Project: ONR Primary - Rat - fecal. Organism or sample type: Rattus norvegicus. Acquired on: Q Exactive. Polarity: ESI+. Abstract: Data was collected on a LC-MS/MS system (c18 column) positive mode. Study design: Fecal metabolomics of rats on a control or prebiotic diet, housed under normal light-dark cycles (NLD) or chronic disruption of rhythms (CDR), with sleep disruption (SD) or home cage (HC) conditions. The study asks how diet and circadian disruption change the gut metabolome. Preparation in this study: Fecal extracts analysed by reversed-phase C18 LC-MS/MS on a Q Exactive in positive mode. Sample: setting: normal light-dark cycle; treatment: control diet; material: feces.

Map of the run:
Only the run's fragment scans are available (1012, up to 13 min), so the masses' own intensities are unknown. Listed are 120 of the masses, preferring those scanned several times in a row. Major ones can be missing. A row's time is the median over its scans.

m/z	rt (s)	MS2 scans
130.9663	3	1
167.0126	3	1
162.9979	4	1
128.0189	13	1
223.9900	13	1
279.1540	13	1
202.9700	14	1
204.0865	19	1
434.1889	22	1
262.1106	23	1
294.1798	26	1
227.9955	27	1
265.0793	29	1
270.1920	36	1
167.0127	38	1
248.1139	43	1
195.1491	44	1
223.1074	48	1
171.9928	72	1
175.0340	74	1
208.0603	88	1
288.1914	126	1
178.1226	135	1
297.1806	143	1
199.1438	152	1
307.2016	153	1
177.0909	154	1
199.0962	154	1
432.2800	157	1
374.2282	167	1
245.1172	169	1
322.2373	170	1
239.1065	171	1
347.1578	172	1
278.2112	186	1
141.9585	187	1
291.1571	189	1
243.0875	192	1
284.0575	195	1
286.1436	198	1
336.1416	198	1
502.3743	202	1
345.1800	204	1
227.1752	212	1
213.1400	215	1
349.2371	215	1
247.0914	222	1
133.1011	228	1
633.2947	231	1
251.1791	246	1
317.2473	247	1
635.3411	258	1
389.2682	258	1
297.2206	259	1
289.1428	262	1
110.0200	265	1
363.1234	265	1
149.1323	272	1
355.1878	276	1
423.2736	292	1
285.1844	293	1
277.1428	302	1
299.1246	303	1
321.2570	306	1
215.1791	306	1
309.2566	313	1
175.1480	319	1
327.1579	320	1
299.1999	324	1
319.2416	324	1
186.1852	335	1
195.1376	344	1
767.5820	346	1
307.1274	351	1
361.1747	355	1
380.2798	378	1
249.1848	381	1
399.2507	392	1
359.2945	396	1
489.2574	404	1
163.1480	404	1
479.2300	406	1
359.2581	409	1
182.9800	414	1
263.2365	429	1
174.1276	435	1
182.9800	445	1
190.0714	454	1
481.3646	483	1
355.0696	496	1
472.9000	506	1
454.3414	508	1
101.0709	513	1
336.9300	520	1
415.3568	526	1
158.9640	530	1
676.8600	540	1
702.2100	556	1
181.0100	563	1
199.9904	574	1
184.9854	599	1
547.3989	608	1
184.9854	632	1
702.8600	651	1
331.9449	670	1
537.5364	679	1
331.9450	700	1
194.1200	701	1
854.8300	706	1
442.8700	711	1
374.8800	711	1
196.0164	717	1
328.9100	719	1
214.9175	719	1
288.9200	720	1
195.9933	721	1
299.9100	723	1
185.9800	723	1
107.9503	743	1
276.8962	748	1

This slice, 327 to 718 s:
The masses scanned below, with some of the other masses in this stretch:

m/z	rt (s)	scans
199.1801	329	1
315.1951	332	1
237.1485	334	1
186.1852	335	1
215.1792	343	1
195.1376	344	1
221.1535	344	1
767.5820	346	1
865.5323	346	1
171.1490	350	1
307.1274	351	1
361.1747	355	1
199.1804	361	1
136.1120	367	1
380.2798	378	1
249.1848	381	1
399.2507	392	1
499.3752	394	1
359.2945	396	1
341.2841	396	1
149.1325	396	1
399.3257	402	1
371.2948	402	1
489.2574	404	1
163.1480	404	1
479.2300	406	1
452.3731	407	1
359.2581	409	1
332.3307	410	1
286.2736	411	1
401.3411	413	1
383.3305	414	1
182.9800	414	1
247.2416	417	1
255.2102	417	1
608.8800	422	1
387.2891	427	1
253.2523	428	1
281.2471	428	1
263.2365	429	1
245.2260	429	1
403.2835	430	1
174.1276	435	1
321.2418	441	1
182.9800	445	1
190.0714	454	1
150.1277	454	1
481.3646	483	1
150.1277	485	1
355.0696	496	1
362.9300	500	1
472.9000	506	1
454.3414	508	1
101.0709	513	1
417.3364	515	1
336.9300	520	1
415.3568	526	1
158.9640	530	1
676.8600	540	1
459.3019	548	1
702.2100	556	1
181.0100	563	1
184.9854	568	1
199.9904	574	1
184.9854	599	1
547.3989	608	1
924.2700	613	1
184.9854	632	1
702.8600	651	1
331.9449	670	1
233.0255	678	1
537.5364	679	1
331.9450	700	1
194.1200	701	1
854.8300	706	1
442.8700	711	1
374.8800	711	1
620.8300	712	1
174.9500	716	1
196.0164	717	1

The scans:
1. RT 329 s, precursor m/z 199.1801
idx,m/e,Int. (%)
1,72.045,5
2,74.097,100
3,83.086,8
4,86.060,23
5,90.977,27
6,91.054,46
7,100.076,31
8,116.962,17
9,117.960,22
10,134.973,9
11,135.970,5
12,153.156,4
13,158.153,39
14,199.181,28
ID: The ion is C11H23N2O+. Class: Organic carbonic acids and derivatives.
Assigned peaks: 199.181 precursor; 158.153 C9H20NO+ (C2H3N lost); 100.076 C5H10NO+ (C6H13N lost); 91.054 C7H7+; 86.060 C4H8NO+ (C7H15N lost); 83.086 C6H11+ (C5H12N2O lost); 74.097 C4H12N+ (C7H11NO lost); 72.045 C3H6NO+ (C8H17N lost)

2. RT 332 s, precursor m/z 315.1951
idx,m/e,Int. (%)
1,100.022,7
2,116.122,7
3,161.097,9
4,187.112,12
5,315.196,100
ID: The ion is C20H27O3+.
Assigned peaks: 315.196 precursor; 187.112 C13H15O+ (C7H12O2 lost); 161.097 C11H13O+ (C9H14O2 lost)
Ranked candidates for C20H26O3 [M+H]+: 0.27 CCC1(CC=C2CCCc3cc(OC)ccc32)C(=O)CCC1O; 0.14 Taxodione, CC(C)C1=CC2=CC(=O)C3C(C)(C)CCCC3(C)C2=C(O)C1=O; 0.08 CCc1cc2c(cc1OC)CCCC2=CCC1C(=O)CCC1O; 0.51 other

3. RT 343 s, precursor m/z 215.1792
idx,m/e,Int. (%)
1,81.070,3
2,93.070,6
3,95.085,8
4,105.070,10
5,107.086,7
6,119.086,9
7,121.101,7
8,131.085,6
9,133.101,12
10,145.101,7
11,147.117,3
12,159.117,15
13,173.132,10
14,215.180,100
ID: The ion is C16H23+.
Assigned peaks: 215.180 precursor; 173.132 C13H17+ (C3H6 lost); 159.117 C12H15+ (C4H8 lost); 147.117 C11H15+ (C5H8 lost); 145.101 C11H13+ (C5H10 lost); 133.101 C10H13+ (C6H10 lost); 131.085 C10H11+ (C6H12 lost); 121.101 C9H13+ (C7H10 lost); 119.086 C9H11+ (C7H12 lost); 107.086 C8H11+ (C8H12 lost); 105.070 C8H9+ (C8H14 lost); 95.085 C7H11+ (C9H12 lost); 93.070 C7H9+ (C9H14 lost); 81.070 C6H9+ (C10H14 lost)

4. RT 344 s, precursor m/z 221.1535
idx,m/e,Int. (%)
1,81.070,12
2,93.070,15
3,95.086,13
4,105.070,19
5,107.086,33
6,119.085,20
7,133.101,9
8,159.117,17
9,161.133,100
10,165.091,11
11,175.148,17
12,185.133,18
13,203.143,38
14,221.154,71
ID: The ion is C14H21O2+.
Assigned peaks: 221.154 precursor; 203.143 C14H19O+ (H2O lost); 185.133 C14H17+ (2 H2O lost); 175.148 C13H19+ (CH2O2 lost); 165.091 C10H13O2+ (C4H8 lost); 161.133 C12H17+ (C2H4O2 lost); 159.117 C12H15+ (C2H6O2 lost); 133.101 C10H13+ (C4H8O2 lost); 119.085 C9H11+ (C5H10O2 lost); 107.086 C8H11+ (C6H10O2 lost); 105.070 C8H9+ (C6H12O2 lost); 95.086 C7H11+ (C7H10O2 lost); 93.070 C7H9+ (C7H12O2 lost); 81.070 C6H9+ (C8H12O2 lost)

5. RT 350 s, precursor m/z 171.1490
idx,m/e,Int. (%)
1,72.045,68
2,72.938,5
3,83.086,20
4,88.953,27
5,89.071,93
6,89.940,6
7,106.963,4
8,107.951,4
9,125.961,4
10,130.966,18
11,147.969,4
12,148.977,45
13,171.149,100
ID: The ion is C9H19N2O+.
Assigned peaks: 171.149 precursor; 89.071 C3H9N2O+ (C6H10 lost); 83.086 C6H11+ (C3H8N2O lost); 72.045 C3H6NO+ (C6H13N lost)
Ranked candidates for C9H18N2O [M+H]+: 0.38 3-Cyclohexyl-1,1-dimethylurea, CN(C)C(=O)NC1CCCCC1; 0.62 other

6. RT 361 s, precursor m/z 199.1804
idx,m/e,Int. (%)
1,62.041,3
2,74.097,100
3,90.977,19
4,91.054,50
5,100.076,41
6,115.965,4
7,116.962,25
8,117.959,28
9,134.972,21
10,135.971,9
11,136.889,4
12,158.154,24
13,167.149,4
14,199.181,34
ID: Ion C11H23N2O+, likely [M+H]+ of C11H22N2O; structure open. Class: Organic carbonic acids and derivatives.
Assigned peaks: 199.181 precursor; 158.154 C9H20NO+ (C2H3N lost); 100.076 C5H10NO+ (C6H13N lost); 91.054 C7H7+; 74.097 C4H12N+ (C7H11NO lost)
Ranked candidates for C11H22N2O [M+H]+: 0.38 3-cyclohexyl-1,1-diethylurea, CCN(CC)C(=O)NC1CCCCC1; 0.62 other

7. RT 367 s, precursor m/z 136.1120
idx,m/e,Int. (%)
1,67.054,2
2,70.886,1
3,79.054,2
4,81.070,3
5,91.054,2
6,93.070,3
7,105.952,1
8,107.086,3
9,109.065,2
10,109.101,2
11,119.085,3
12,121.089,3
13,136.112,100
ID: The ion is C9H14N+.
Assigned peaks: 136.112 precursor; 121.089 C8H11N+•; 119.085 C9H11+ (NH3 lost); 109.101 C8H13+ (HCN lost); 107.086 C8H11+ (CH3N lost); 93.070 C7H9+ (C2H5N lost); 91.054 C7H7+ (C2H7N lost); 81.070 C6H9+ (C3H5N lost); 79.054 C6H7+ (C3H7N lost); 67.054 C5H7+ (C4H7N lost)

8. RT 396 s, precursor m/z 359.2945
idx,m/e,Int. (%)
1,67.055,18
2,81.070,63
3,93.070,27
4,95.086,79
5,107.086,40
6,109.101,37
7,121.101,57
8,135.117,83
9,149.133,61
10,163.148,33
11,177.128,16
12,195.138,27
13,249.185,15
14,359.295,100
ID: [M+H-H2O]+, C24H40O3, CC(CCC(=O)O)C1CCC2C3CCC4CC(O)CCC4(C)C3CCC12C, Lithocholic acid [level 2].
Assigned peaks: 359.295 precursor; 249.185 C16H25O2+ (C8H14 lost); 195.138 C12H19O2+ (C12H20 lost); 177.128 C12H17O+ (C12H22O lost); 163.148 C12H19+ (C12H20O2 lost); 149.133 C11H17+; 135.117 C10H15+; 121.101 C9H13+; 109.101 C8H13+; 107.086 C8H11+; 95.086 C7H11+; 93.070 C7H9+; 81.070 C6H9+; 67.055 C5H7+

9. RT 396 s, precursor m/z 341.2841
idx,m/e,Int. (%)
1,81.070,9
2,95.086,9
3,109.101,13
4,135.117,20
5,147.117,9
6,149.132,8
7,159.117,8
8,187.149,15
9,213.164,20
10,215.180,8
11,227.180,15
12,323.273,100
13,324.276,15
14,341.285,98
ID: The ion is C24H37O+.
Assigned peaks: 341.285 precursor; 323.273 C24H35+ (H2O lost); 227.180 C17H23+ (C7H14O lost); 215.180 C16H23+ (C8H14O lost); 213.164 C16H21+ (C8H16O lost); 187.149 C14H19+ (C10H18O lost); 159.117 C12H15+ (C12H22O lost); 149.132 C11H17+ (C13H20O lost); 147.117 C11H15+ (C13H22O lost); 135.117 C10H15+; 109.101 C8H13+; 95.086 C7H11+; 81.070 C6H9+

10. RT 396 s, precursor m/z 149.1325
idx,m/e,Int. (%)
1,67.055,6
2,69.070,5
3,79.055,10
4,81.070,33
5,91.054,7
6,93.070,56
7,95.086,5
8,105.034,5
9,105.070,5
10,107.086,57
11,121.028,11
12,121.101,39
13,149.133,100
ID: The ion is C11H17+.
Assigned peaks: 149.133 precursor; 121.101 C9H13+ (C2H4 lost); 107.086 C8H11+ (C3H6 lost); 105.070 C8H9+ (C3H8 lost); 95.086 C7H11+ (C4H6 lost); 93.070 C7H9+ (C4H8 lost); 91.054 C7H7+ (C4H10 lost); 81.070 C6H9+ (C5H8 lost); 79.055 C6H7+ (C5H10 lost); 69.070 C5H9+ (C6H8 lost); 67.055 C5H7+ (C6H10 lost)

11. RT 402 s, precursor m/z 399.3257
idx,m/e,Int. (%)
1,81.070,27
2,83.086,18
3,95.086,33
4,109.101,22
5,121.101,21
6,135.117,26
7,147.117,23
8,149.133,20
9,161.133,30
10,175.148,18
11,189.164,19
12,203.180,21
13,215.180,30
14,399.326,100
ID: Ion C27H43O2+, likely [M+H-2H2O]+ of C27H46O4; structure open. Class: Steroids and steroid derivatives.
Assigned peaks: 399.326 precursor; 215.180 C16H23+ (C11H20O2 lost); 203.180 C15H23+ (C12H20O2 lost); 189.164 C14H21+; 175.148 C13H19+; 161.133 C12H17+; 149.133 C11H17+; 147.117 C11H15+; 135.117 C10H15+; 121.101 C9H13+; 109.101 C8H13+; 95.086 C7H11+; 83.086 C6H11+; 81.070 C6H9+
Ranked candidates: 0.21 3beta,7beta-Dihydroxy-5beta-cholestan-26-oic acid, CC(CCCC(C)C1CCC2C3C(O)CC4CC(O)CCC4(C)C3CCC12C)C(=O)O as [M+H-2H2O]+; 0.20 3-hydroxy-5-cholestenoic acid, CC(CCCC(C)C1CCC2C3CC=C4CC(O)CCC4(C)C3CCC12C)C(=O)O as [M+H-H2O]+; 0.59 other

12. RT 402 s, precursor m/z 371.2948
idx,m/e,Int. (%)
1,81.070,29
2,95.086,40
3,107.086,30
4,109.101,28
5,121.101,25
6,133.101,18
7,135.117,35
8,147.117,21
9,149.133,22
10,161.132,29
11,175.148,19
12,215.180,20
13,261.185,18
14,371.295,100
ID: The ion is C25H39O2+.
Assigned peaks: 371.295 precursor; 261.185 C17H25O2+ (C8H14 lost); 215.180 C16H23+ (C9H16O2 lost); 175.148 C13H19+ (C12H20O2 lost); 161.132 C12H17+; 149.133 C11H17+; 147.117 C11H15+; 135.117 C10H15+; 133.101 C10H13+; 121.101 C9H13+; 109.101 C8H13+; 107.086 C8H11+; 95.086 C7H11+; 81.070 C6H9+

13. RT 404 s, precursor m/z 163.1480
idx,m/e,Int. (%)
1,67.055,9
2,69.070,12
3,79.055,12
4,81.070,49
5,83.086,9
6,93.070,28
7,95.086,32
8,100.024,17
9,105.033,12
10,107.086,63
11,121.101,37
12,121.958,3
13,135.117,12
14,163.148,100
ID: The ion is C12H19+.
Assigned peaks: 163.148 precursor; 135.117 C10H15+ (C2H4 lost); 121.101 C9H13+ (C3H6 lost); 107.086 C8H11+ (C4H8 lost); 95.086 C7H11+ (C5H8 lost); 93.070 C7H9+ (C5H10 lost); 83.086 C6H11+ (C6H8 lost); 81.070 C6H9+ (C6H10 lost); 79.055 C6H7+ (C6H12 lost); 69.070 C5H9+ (C7H10 lost); 67.055 C5H7+ (C7H12 lost)

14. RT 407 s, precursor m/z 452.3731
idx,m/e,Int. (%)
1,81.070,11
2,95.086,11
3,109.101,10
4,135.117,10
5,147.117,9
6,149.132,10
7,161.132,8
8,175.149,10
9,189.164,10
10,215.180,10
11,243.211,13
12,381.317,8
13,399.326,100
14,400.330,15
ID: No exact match. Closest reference: ChenoDeoxyCholic acid, CC(CCC(=O)O)C1CCC2C3C(O)CC4CC(O)CCC4(C)C3CCC12C ([M+NH4]+ 410.3265), shifted by +42.0470 (+C3H6). Likely C27H46O4, observed as [M+NH4]+. The link is tentative.
Assigned peaks: 399.326 C27H43O2+ (2 H2O + NH3 lost); 243.211 C18H27+; 215.180 C16H23+; 189.164 C14H21+; 175.149 C13H19+; 161.132 C12H17+; 149.132 C11H17+; 147.117 C11H15+; 135.117 C10H15+; 109.101 C8H13+; 95.086 C7H11+; 81.070 C6H9+

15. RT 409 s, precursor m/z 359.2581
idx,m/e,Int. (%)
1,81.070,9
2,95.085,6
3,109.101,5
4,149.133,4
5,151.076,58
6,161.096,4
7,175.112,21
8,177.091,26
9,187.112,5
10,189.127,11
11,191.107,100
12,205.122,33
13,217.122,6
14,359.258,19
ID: The ion is C23H35O3+.
Assigned peaks: 359.258 precursor; 217.122 C14H17O2+ (C9H18O lost); 205.122 C13H17O2+ (C10H18O lost); 191.107 C12H15O2+ (C11H20O lost); 189.127 C13H17O+ (C10H18O2 lost); 187.112 C13H15O+ (C10H20O2 lost); 177.091 C11H13O2+ (C12H22O lost); 175.112 C12H15O+ (C11H20O2 lost); 161.096 C11H13O+ (C12H22O2 lost); 151.076 C9H11O2+; 109.101 C8H13+; 95.085 C7H11+; 81.070 C6H9+

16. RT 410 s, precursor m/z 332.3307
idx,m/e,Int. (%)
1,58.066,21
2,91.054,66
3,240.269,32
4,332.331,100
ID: The ion is C23H42N+. Class: Benzene and substituted derivatives.
Assigned peaks: 332.331 precursor; 240.269 C16H34N+ (C7H8 lost); 91.054 C7H7+; 58.066 C3H8N+

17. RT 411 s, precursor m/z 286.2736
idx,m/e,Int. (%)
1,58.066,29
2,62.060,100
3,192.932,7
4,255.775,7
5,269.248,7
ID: Level 3: NAE 15:0 | C17H35NO2 | [M+H]+. The spectrum gives chain length, not branching or attachment site.
Assigned peaks: 269.248 C17H33O2+ (NH3 lost); 62.060 C2H8NO+; 58.066 C3H8N+

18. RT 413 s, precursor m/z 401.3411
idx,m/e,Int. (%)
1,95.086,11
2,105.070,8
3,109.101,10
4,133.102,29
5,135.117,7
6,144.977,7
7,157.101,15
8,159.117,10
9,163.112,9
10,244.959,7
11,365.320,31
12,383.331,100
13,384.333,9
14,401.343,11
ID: The ion is C27H45O2+. Class: Steroids and steroid derivatives.
Assigned peaks: 401.343 precursor; 383.331 C27H43O+ (H2O lost); 365.320 C27H41+ (2 H2O lost); 163.112 C11H15O+; 159.117 C12H15+; 157.101 C12H13+; 135.117 C10H15+; 133.102 C10H13+; 109.101 C8H13+; 105.070 C8H9+; 95.086 C7H11+

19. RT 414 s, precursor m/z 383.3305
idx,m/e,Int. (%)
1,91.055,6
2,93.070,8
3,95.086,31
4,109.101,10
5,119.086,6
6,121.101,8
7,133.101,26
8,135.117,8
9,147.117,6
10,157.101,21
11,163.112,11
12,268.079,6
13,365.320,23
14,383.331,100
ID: The ion is C27H43O+.
Assigned peaks: 383.331 precursor; 365.320 C27H41+ (H2O lost); 163.112 C11H15O+; 157.101 C12H13+; 147.117 C11H15+; 135.117 C10H15+; 133.101 C10H13+; 121.101 C9H13+; 119.086 C9H11+; 109.101 C8H13+; 95.086 C7H11+; 93.070 C7H9+; 91.055 C7H7+

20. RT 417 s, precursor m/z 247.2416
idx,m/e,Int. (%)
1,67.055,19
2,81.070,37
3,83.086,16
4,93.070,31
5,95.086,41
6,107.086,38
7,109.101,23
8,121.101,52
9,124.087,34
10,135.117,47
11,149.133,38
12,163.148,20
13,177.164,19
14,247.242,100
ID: The ion is C18H31+.
Assigned peaks: 247.242 precursor; 177.164 C13H21+ (C5H10 lost); 163.148 C12H19+ (C6H12 lost); 149.133 C11H17+ (C7H14 lost); 135.117 C10H15+ (C8H16 lost); 121.101 C9H13+ (C9H18 lost); 109.101 C8H13+ (C10H18 lost); 107.086 C8H11+ (C10H20 lost); 95.086 C7H11+ (C11H20 lost); 93.070 C7H9+ (C11H22 lost); 83.086 C6H11+ (C12H20 lost); 81.070 C6H9+ (C12H22 lost); 67.055 C5H7+ (C13H24 lost)

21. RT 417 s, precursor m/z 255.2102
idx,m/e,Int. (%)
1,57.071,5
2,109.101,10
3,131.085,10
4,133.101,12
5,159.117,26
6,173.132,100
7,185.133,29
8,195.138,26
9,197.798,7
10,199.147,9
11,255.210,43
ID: The ion is C19H27+.
Assigned peaks: 255.210 precursor; 185.133 C14H17+ (C5H10 lost); 173.132 C13H17+ (C6H10 lost); 159.117 C12H15+ (C7H12 lost); 133.101 C10H13+ (C9H14 lost); 131.085 C10H11+ (C9H16 lost); 109.101 C8H13+ (C11H14 lost); 57.071 C4H9+ (C15H18 lost)
Ranked candidates: 0.30 18-Norabieta-8,11,13-trien-4-ol, CC(C)c1ccc2c(c1)CCC1C(C)(O)CCCC21C as [M+H-H2O]+; 0.17 C=C1CCCC2(C)c3ccc(C(C)C)cc3CCC12 as [M+H]+; 0.04 CC1=CCC2(C)c3ccc(C(C)C)cc3CCC2C1 as [M+H]+; 0.49 other

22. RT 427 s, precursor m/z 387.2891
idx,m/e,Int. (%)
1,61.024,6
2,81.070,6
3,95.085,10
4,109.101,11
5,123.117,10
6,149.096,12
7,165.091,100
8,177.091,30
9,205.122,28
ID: The ion is C25H39O3+. Class: Benzopyrans.
Assigned peaks: 205.122 C13H17O2+ (C12H22O lost); 177.091 C11H13O2+; 165.091 C10H13O2+; 149.096 C10H13O+; 123.117 C9H15+; 109.101 C8H13+; 95.085 C7H11+; 81.070 C6H9+

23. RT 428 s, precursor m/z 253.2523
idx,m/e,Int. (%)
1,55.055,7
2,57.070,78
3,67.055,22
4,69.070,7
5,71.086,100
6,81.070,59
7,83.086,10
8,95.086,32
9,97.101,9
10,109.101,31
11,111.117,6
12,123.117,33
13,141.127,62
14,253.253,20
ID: The ion is C17H33O+.
Assigned peaks: 253.253 precursor; 141.127 C9H17O+ (C8H16 lost); 123.117 C9H15+ (C8H18O lost); 111.117 C8H15+ (C9H18O lost); 109.101 C8H13+ (C9H20O lost); 97.101 C7H13+ (C10H20O lost); 95.086 C7H11+ (C10H22O lost); 83.086 C6H11+ (C11H22O lost); 81.070 C6H9+ (C11H24O lost); 71.086 C5H11+ (C12H22O lost); 69.070 C5H9+ (C12H24O lost); 67.055 C5H7+ (C12H26O lost); 57.070 C4H9+ (C13H24O lost); 55.055 C4H7+ (C13H26O lost)

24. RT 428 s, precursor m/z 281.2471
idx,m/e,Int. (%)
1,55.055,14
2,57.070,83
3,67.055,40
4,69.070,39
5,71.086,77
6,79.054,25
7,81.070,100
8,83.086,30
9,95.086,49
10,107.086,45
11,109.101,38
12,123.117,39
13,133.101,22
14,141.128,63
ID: The ion is C18H33O2+. Class: Fatty Acyls.
Assigned peaks: 141.128 C9H17O+ (C9H16O lost); 133.101 C10H13+; 123.117 C9H15+ (C9H18O2 lost); 109.101 C8H13+ (C10H20O2 lost); 107.086 C8H11+ (C10H22O2 lost); 95.086 C7H11+ (C11H22O2 lost); 83.086 C6H11+ (C12H22O2 lost); 81.070 C6H9+; 79.054 C6H7+; 71.086 C5H11+; 69.070 C5H9+; 67.055 C5H7+; 57.070 C4H9+; 55.055 C4H7+

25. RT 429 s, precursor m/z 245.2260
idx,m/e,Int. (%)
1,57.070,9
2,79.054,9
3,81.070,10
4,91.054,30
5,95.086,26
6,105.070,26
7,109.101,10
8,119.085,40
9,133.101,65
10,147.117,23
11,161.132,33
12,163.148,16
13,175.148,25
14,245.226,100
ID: The ion is C18H29+.
Assigned peaks: 245.226 precursor; 175.148 C13H19+ (C5H10 lost); 163.148 C12H19+ (C6H10 lost); 161.132 C12H17+ (C6H12 lost); 147.117 C11H15+ (C7H14 lost); 133.101 C10H13+ (C8H16 lost); 119.085 C9H11+ (C9H18 lost); 109.101 C8H13+ (C10H16 lost); 105.070 C8H9+ (C10H20 lost); 95.086 C7H11+ (C11H18 lost); 91.054 C7H7+ (C11H22 lost); 81.070 C6H9+ (C12H20 lost); 79.054 C6H7+ (C12H22 lost); 57.070 C4H9+ (C14H20 lost)

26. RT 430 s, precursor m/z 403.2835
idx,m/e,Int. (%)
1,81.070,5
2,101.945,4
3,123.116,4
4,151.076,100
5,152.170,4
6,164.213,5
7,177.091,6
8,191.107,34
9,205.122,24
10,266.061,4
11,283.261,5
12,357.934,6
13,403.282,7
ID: The ion is C25H39O4+.
Assigned peaks: 403.282 precursor; 205.122 C13H17O2+ (C12H22O2 lost); 191.107 C12H15O2+; 177.091 C11H13O2+; 151.076 C9H11O2+; 81.070 C6H9+

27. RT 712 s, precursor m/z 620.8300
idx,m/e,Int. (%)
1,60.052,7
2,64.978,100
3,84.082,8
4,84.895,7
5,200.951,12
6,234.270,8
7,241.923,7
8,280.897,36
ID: Likely inorganic or metal-containing ion.

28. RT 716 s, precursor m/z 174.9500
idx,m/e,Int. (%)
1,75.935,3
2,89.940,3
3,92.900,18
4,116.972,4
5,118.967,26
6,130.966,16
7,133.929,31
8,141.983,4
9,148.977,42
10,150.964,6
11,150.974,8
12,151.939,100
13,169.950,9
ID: Likely inorganic or metal-containing ion.

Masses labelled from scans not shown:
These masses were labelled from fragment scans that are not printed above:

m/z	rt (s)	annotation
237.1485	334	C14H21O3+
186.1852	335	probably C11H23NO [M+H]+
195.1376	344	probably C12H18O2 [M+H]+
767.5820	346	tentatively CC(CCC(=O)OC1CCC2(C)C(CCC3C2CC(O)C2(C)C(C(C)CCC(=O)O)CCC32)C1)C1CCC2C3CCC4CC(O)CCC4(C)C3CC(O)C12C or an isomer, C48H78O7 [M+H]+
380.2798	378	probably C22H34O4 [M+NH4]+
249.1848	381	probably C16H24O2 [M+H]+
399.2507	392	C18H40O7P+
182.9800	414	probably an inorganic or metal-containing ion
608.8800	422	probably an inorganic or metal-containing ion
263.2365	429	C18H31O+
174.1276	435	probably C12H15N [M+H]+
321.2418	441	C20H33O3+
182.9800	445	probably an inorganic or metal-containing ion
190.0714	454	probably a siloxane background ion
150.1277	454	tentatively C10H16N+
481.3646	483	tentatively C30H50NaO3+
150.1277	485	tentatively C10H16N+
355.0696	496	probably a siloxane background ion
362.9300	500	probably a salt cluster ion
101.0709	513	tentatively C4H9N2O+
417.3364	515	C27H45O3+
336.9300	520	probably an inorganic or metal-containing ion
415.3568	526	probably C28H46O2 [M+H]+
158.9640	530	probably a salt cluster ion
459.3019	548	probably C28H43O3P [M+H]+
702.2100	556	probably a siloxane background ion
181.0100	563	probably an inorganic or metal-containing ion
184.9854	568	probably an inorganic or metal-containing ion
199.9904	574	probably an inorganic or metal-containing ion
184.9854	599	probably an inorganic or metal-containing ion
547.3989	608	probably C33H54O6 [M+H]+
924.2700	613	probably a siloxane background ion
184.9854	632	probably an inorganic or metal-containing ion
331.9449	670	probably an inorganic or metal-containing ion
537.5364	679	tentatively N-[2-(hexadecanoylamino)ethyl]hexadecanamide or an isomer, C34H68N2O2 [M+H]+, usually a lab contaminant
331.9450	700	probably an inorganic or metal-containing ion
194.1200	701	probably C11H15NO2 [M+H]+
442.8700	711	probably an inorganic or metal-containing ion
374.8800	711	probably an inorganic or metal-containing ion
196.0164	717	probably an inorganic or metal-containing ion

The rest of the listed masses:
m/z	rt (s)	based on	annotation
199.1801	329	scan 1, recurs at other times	C11H23N2O+ (perhaps background, or a peak's tail)
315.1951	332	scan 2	C20H27O3+
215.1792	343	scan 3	C16H23+
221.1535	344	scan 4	C14H21O2+
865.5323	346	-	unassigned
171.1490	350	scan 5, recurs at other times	C9H19N2O+ (perhaps background, or a peak's tail)
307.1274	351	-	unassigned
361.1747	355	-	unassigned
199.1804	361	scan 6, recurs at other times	probably C11H22N2O [M+H]+ (perhaps background, or a peak's tail)
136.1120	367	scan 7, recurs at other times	C9H14N+ (perhaps background, or a peak's tail)
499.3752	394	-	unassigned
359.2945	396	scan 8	putatively Lithocholic acid, C24H40O3 [M+H-H2O]+
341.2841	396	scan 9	C24H37O+
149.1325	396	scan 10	C11H17+
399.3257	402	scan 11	probably C27H46O4 [M+H-2H2O]+
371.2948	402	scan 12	C25H39O2+
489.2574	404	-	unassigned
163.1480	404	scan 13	C12H19+
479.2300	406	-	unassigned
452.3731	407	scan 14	probably C27H46O4 [M+NH4]+
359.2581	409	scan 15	C23H35O3+
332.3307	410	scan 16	C23H42N+
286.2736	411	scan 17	NAE 15:0, C17H35NO2 [M+H]+
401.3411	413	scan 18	C27H45O2+
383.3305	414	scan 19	C27H43O+
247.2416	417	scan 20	C18H31+
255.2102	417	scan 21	C19H27+
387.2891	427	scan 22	C25H39O3+
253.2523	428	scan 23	C17H33O+
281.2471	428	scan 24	C18H33O2+
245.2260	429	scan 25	C18H29+
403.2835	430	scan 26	C25H39O4+
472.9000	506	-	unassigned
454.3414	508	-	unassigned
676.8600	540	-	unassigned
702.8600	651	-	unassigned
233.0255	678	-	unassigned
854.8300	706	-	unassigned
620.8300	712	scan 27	probably an inorganic or metal-containing ion
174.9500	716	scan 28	probably an inorganic or metal-containing ion